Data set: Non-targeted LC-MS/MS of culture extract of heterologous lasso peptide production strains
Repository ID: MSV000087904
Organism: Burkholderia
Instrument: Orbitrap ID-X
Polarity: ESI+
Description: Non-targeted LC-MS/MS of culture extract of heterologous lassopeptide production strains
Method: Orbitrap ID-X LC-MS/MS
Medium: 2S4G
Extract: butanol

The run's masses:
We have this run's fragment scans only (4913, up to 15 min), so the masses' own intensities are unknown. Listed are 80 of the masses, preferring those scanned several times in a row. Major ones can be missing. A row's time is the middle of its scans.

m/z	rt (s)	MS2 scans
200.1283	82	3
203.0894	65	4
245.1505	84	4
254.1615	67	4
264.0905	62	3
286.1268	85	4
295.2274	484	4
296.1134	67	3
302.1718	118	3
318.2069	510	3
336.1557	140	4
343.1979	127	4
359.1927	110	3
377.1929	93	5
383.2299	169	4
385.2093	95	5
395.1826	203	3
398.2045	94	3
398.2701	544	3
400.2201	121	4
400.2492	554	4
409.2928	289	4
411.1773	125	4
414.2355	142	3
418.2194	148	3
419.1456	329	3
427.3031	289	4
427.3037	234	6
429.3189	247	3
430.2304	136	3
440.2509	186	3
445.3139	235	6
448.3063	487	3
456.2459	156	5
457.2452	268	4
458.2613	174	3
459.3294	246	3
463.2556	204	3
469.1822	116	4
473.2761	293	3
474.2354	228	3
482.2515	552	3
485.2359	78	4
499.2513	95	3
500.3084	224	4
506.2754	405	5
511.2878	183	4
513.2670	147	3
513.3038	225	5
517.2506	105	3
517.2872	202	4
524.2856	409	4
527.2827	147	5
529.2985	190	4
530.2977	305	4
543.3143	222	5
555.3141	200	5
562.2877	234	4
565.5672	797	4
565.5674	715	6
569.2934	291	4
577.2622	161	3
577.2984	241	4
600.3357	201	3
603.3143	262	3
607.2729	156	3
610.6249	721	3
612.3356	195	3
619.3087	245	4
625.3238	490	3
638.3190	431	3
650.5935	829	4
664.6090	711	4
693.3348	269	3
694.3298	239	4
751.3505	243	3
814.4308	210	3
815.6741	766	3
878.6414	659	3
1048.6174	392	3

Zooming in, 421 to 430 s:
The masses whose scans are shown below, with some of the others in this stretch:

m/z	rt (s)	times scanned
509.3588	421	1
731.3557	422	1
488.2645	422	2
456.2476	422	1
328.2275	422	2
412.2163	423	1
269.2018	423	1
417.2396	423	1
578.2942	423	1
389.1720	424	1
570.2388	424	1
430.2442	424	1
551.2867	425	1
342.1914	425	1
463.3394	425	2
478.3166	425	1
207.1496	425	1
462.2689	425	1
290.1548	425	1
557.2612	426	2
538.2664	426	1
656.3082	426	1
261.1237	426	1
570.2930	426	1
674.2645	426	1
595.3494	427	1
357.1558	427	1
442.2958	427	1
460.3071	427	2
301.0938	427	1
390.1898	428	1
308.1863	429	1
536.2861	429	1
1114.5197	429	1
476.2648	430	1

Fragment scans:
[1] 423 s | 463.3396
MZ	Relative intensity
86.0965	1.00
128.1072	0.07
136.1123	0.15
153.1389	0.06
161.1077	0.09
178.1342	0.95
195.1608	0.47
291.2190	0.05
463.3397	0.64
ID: Tentative formulas, best first: C24H43N6O3+, score 0.37. By mass alone: 161.1077 C10H13N2+, 153.1389 C9H17N2+, 136.1123 C9H14N+, 128.1072 C7H14NO+, 86.0965 C5H12N+. Possible markers: 86.0965 (leucine or isoleucine immonium).

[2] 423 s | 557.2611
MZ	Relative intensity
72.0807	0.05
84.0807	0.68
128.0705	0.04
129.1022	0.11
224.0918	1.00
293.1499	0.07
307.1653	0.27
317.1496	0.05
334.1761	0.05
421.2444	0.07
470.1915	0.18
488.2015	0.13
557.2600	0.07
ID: Ion C28H37N4O8+, likely [M+H]+ of C28H36N4O8; structure open. Estimated probability 0.82.
Annotated peaks: 557.2600 = C28H37N4O8+ (precursor); 488.2015 = C24H30N3O8+; 470.1915 = C24H28N3O7+; 421.2444 = C21H33N4O5+; 334.1761 = C17H24N3O4+; 317.1496 = C17H21N2O4+; 307.1653 = C16H23N2O4+; 293.1499 = C15H21N2O4+; 224.0918 = C11H14NO4+; 129.1022 = C6H13N2O+; 128.0705 = C6H10NO2+; 84.0807 = C5H10N+; 72.0807 = C4H10N+

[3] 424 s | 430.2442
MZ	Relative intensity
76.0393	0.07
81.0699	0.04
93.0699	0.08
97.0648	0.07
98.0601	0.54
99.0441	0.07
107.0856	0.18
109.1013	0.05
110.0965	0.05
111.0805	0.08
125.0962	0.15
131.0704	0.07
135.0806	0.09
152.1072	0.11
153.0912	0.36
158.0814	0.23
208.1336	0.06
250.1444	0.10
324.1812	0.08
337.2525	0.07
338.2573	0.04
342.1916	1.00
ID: Tentative formulas, best first: C21H36NO8+, score 0.85. Under C21H36NO8+: fragment formulas: 342.1916 C17H28NO6+, 324.1812 C17H26NO5+, 250.1444 C14H20NO3+, 208.1336 C12H18NO2+, 158.0814 C7H12NO3+, 153.0912 C9H13O2+, 152.1072 C9H14NO+, 135.0806 C9H11O+, 131.0704 C6H11O3+, 125.0962 C8H13O+, 111.0805 C7H11O+, 109.1013 C8H13+, 107.0856 C8H11+, 99.0441 C5H7O2+, 97.0648 C6H9O+, 93.0699 C7H9+, 81.0699 C6H9+.

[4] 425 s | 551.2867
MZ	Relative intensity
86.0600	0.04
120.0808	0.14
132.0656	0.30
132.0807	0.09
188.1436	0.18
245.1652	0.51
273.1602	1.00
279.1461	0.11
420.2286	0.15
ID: Tentative formulas, best first: C30H39N4O6+, score 0.18. By mass alone: 132.0807 C9H10N+, 132.0656 C5H10NO3+, 120.0808 C8H10N+.

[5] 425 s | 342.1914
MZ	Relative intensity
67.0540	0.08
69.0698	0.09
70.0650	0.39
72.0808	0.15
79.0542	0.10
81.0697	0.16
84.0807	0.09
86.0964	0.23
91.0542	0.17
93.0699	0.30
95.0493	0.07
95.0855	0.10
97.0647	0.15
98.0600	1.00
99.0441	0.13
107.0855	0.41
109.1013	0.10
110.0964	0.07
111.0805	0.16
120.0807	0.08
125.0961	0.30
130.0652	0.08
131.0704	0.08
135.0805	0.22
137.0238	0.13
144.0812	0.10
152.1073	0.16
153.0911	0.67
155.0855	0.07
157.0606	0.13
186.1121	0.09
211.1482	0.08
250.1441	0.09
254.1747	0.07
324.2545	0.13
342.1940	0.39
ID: The ion is C17H28NO6+. Estimated probability 0.96.
Annotated peaks: 342.1940 = C17H28NO6+ (precursor); 254.1747 = C14H24NO3+; 250.1441 = C14H20NO3+; 211.1482 = C16H19+; 186.1121 = C9H16NO3+; 155.0855 = C12H11+; 153.0911 = C9H13O2+; 152.1073 = C9H14NO+; 144.0812 = C10H10N+; 137.0238 = C7H5O3+; 135.0805 = C9H11O+; 131.0704 = C6H11O3+; 130.0652 = C9H8N+; 125.0961 = C8H13O+; 120.0807 = C8H10N+; 111.0805 = C7H11O+; 110.0964 = C7H12N+; 109.1013 = C8H13+; 107.0855 = C8H11+; 99.0441 = C5H7O2+; 98.0600 = C5H8NO+; 97.0647 = C6H9O+; 95.0855 = C7H11+; 95.0493 = C6H7O+; 93.0699 = C7H9+; 91.0542 = C7H7+; 86.0964 = C5H12N+; 84.0807 = C5H10N+; 81.0697 = C6H9+; 79.0542 = C6H7+; 72.0808 = C4H10N+; 70.0650 = C4H8N+; 69.0698 = C5H9+; 67.0540 = C5H7+

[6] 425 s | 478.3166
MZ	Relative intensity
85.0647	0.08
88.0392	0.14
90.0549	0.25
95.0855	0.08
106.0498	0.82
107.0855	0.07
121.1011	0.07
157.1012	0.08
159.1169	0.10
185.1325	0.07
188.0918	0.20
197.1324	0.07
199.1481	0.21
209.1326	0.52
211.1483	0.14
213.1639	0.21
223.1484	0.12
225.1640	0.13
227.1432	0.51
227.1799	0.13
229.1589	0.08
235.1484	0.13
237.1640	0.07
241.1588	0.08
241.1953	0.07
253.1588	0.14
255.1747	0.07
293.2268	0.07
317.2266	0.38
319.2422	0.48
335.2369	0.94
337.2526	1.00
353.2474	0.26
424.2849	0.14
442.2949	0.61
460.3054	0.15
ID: The ion is C27H44NO6+. Estimated probability 1.00. Class: Steroids and steroid derivatives.
Annotated peaks: 460.3054 = C27H42NO5+; 442.2949 = C27H40NO4+; 424.2849 = C27H38NO3+; 353.2474 = C24H33O2+; 337.2526 = C24H33O+; 335.2369 = C24H31O+; 319.2422 = C24H31+; 317.2266 = C24H29+; 255.1747 = C18H23O+; 253.1588 = C18H21O+; 241.1953 = C18H25+; 241.1588 = C17H21O+; 237.1640 = C18H21+; 235.1484 = C18H19+; 229.1589 = C16H21O+; 227.1799 = C17H23+; 227.1432 = C16H19O+; 225.1640 = C17H21+; 223.1484 = C17H19+; 213.1639 = C16H21+; 211.1483 = C16H19+; 209.1326 = C16H17+; 199.1481 = C15H19+; 197.1324 = C15H17+; 188.0918 = C8H14NO4+; 185.1325 = C14H17+; 159.1169 = C12H15+; 157.1012 = C12H13+; 121.1011 = C9H13+; 107.0855 = C8H11+; 106.0498 = C3H8NO3+; 95.0855 = C7H11+; 90.0549 = C3H8NO2+; 88.0392 = C3H6NO2+; 85.0647 = C5H9O+

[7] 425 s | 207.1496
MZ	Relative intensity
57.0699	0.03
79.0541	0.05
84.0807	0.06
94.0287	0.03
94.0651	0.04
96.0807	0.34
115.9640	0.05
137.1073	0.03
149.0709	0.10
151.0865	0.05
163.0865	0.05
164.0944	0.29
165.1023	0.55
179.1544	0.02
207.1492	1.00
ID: Ion C12H19N2O+, likely [M+H]+ of C12H18N2O; structure open. Estimated probability 0.94.
Chance of each structure for C12H18N2O [M+H]+: Monarubin A, C=C(CC)c1cnc(CC(C)C)c(=O)[nH]1 28%; not listed 72%
Annotated peaks: 207.1492 = C12H19N2O+ (precursor); 179.1544 = C11H19N2+; 165.1023 = C9H13N2O+; 164.0944 = C9H12N2O+•; 163.0865 = C9H11N2O+; 151.0865 = C8H11N2O+; 149.0709 = C8H9N2O+; 137.1073 = C8H13N2+; 96.0807 = C6H10N+; 94.0651 = C6H8N+; 94.0287 = C5H4NO+; 84.0807 = C5H10N+; 79.0541 = C6H7+; 57.0699 = C4H9+

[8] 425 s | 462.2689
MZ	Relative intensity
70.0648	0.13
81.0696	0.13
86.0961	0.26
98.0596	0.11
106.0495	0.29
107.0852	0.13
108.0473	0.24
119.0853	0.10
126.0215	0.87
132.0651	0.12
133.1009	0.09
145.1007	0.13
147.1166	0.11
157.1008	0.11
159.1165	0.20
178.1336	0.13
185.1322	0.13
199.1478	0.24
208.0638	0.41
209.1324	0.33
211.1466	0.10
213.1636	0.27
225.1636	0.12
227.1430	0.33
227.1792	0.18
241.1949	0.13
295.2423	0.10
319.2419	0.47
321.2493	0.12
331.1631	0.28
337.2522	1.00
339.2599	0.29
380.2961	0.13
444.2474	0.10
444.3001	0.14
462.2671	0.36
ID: Ion formula probably C26H40NO4S+. Estimated probability 0.64.
Annotated peaks: 462.2671 = C26H40NO4S+ (precursor); 380.2961 = C26H38NO+; 337.2522 = C24H33O+; 319.2419 = C24H31+; 295.2423 = C22H31+; 241.1949 = C18H25+; 227.1792 = C17H23+; 227.1430 = C16H19O+; 225.1636 = C17H21+; 213.1636 = C16H21+; 209.1324 = C16H17+; 208.0638 = C7H14NO4S+; 199.1478 = C15H19+; 185.1322 = C14H17+; 159.1165 = C12H15+; 157.1008 = C12H13+; 147.1166 = C11H15+; 145.1007 = C11H13+; 133.1009 = C10H13+; 132.0651 = C5H10NO3+; 126.0215 = C2H8NO3S+; 119.0853 = C9H11+; 108.0473 = C3H10NOS+; 107.0852 = C8H11+; 106.0495 = C3H8NO3+; 98.0596 = C5H8NO+; 86.0961 = C5H12N+; 81.0696 = C6H9+; 70.0648 = C4H8N+

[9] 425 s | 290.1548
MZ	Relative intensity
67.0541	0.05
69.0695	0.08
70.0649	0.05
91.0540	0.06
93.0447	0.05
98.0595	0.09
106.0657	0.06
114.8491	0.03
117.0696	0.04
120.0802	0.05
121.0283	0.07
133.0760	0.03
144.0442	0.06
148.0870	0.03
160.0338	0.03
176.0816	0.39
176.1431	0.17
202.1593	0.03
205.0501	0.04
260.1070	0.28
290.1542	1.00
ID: By mass alone: 120.0802 C8H10N+, 117.0696 C9H9+, 106.0657 C7H8N+, 91.0540 C7H7+, 70.0649 C4H8N+, 69.0695 C5H9+, 67.0541 C5H7+. Possible markers: 91.0540 (benzyl or tropylium).

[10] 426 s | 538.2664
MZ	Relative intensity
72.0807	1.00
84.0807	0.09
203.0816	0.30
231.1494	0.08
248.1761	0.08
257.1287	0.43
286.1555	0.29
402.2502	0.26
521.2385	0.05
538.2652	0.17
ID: Ion C28H36N5O6+, likely [M+H]+ of C28H35N5O6; structure open. Estimated probability 0.75.
Annotated peaks: 538.2652 = C28H36N5O6+ (precursor); 521.2385 = C28H33N4O6+; 402.2502 = C21H32N5O3+; 286.1555 = C16H20N3O2+; 257.1287 = C15H17N2O2+; 248.1761 = C14H22N3O+; 231.1494 = C14H19N2O+; 203.0816 = C11H11N2O2+; 84.0807 = C5H10N+; 72.0807 = C4H10N+

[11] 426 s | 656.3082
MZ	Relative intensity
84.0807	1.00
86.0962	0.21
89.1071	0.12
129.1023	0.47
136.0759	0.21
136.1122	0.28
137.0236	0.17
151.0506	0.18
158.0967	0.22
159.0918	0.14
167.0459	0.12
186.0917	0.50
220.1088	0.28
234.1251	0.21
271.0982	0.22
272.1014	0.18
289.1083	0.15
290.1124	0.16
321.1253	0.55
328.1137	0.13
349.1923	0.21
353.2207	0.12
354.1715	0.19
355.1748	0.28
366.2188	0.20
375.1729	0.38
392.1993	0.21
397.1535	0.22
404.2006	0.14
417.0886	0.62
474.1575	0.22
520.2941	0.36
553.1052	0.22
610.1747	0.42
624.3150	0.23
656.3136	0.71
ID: By mass alone: 159.0918 C10H11N2+, 158.0967 C11H12N+, 136.1122 C9H14N+, 136.0759 C8H10NO+, 129.1023 C6H13N2O+, 89.1071 C4H13N2+, 86.0962 C5H12N+, 84.0807 C5H10N+. Possible markers: 136.0759 (tyrosine immonium), 86.0962 (leucine or isoleucine immonium), 84.0807 (lysine or pipecolate immonium).

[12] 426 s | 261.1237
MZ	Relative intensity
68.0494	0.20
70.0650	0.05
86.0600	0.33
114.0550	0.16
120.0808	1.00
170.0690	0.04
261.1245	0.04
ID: [M+H]+ of C14H16N2O3. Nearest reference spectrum cyclo(Phe-4-Hyp), O=C1NC(Cc2ccccc2)C(=O)N2CC(O)CC12; the fit is partial, so an isomer is as likely.
Annotated peaks: 261.1245 = C14H17N2O3+ (precursor); 120.0808 = C8H10N+; 114.0550 = C5H8NO2+; 86.0600 = C4H8NO+; 70.0650 = C4H8N+; 68.0494 = C4H6N+

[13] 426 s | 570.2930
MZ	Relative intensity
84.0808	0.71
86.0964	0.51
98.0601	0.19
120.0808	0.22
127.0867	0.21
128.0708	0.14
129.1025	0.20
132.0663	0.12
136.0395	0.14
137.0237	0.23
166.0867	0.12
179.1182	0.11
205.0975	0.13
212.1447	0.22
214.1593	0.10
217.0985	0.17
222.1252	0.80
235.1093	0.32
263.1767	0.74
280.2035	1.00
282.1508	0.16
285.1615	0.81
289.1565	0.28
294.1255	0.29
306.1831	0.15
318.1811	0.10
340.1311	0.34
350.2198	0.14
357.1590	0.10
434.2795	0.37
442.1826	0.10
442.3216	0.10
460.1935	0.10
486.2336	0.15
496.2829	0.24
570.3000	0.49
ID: By mass alone: 166.0867 C9H12NO2+, 129.1025 C6H13N2O+, 128.0708 C6H10NO2+, 127.0867 C6H11N2O+, 120.0808 C8H10N+, 98.0601 C5H8NO+, 86.0964 C5H12N+, 84.0808 C5H10N+. Possible markers: 120.0808 (phenylalanine immonium), 86.0964 (leucine or isoleucine immonium), 84.0808 (lysine or pipecolate immonium).

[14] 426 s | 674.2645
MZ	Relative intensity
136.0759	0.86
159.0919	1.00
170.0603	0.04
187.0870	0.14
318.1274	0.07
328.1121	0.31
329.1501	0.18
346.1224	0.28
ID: The ion is C35H40N5O7S+. Estimated probability 0.99.
Annotated peaks: 187.0870 = C11H11N2O+; 159.0919 = C10H11N2+; 136.0759 = C8H10NO+

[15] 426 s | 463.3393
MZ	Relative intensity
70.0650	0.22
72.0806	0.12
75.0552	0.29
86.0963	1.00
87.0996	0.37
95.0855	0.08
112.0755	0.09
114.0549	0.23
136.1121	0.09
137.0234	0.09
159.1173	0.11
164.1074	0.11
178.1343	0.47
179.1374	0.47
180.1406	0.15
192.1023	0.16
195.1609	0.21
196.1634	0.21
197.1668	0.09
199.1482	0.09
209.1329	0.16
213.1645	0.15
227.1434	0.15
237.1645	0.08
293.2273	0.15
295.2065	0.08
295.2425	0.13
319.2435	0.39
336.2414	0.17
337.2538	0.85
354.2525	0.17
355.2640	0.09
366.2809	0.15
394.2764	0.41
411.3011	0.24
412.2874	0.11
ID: By mass alone: 164.1074 C10H14NO+, 159.1173 C12H15+, 136.1121 C9H14N+, 114.0549 C5H8NO2+, 112.0755 C6H10NO+, 95.0855 C7H11+, 86.0963 C5H12N+, 75.0552 C2H7N2O+, 72.0806 C4H10N+, 70.0650 C4H8N+. Possible markers: 86.0963 (leucine or isoleucine immonium), 70.0650 (proline immonium).

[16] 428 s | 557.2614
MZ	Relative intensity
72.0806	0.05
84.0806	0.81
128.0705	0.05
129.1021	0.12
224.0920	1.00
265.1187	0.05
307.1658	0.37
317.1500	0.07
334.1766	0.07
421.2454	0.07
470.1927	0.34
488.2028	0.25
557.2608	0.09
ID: Ion C28H37N4O8+, likely [M+H]+ of C28H36N4O8; structure open. Estimated probability 0.82.
Annotated peaks: 557.2608 = C28H37N4O8+ (precursor); 488.2028 = C24H30N3O8+; 470.1927 = C24H28N3O7+; 421.2454 = C21H33N4O5+; 334.1766 = C17H24N3O4+; 317.1500 = C17H21N2O4+; 307.1658 = C16H23N2O4+; 265.1187 = C13H17N2O4+; 224.0920 = C11H14NO4+; 129.1021 = C6H13N2O+; 128.0705 = C6H10NO2+; 84.0806 = C5H10N+; 72.0806 = C4H10N+

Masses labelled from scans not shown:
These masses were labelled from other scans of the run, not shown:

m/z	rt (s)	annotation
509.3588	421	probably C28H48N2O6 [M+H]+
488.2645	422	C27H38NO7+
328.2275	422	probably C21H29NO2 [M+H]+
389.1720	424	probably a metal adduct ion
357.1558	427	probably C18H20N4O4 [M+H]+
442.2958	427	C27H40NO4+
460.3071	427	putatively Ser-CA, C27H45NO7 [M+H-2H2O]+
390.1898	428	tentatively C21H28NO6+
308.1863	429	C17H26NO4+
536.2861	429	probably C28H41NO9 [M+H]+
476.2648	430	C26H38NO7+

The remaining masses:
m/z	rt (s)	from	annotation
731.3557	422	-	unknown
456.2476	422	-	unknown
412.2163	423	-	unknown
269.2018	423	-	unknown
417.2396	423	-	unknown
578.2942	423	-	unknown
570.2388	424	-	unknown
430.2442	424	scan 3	unknown
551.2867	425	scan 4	unknown
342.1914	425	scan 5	C17H28NO6+
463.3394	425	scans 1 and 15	unknown
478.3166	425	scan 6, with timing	probably [M+H-H2O]+ of the molecule that gives 460.3071 (putatively Ser-CA)
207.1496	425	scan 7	probably C12H18N2O [M+H]+
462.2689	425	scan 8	tentatively C26H40NO4S+
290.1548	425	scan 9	unknown
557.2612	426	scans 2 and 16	probably C28H36N4O8 [M+H]+
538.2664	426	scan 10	probably C28H35N5O6 [M+H]+
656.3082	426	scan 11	unknown
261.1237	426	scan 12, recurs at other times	tentatively cyclo(Phe-4-Hyp) or an isomer, C14H16N2O3 [M+H]+ (perhaps background, or a peak's tail)
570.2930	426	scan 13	unknown
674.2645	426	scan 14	C35H40N5O7S+
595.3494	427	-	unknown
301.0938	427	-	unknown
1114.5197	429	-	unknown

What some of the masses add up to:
- At 427 s, 2 masses probably come from one molecule, putatively Ser-CA (C27H45NO7): 460.3071 [M+H-2H2O]+ and 478.3166 [M+H-H2O]+.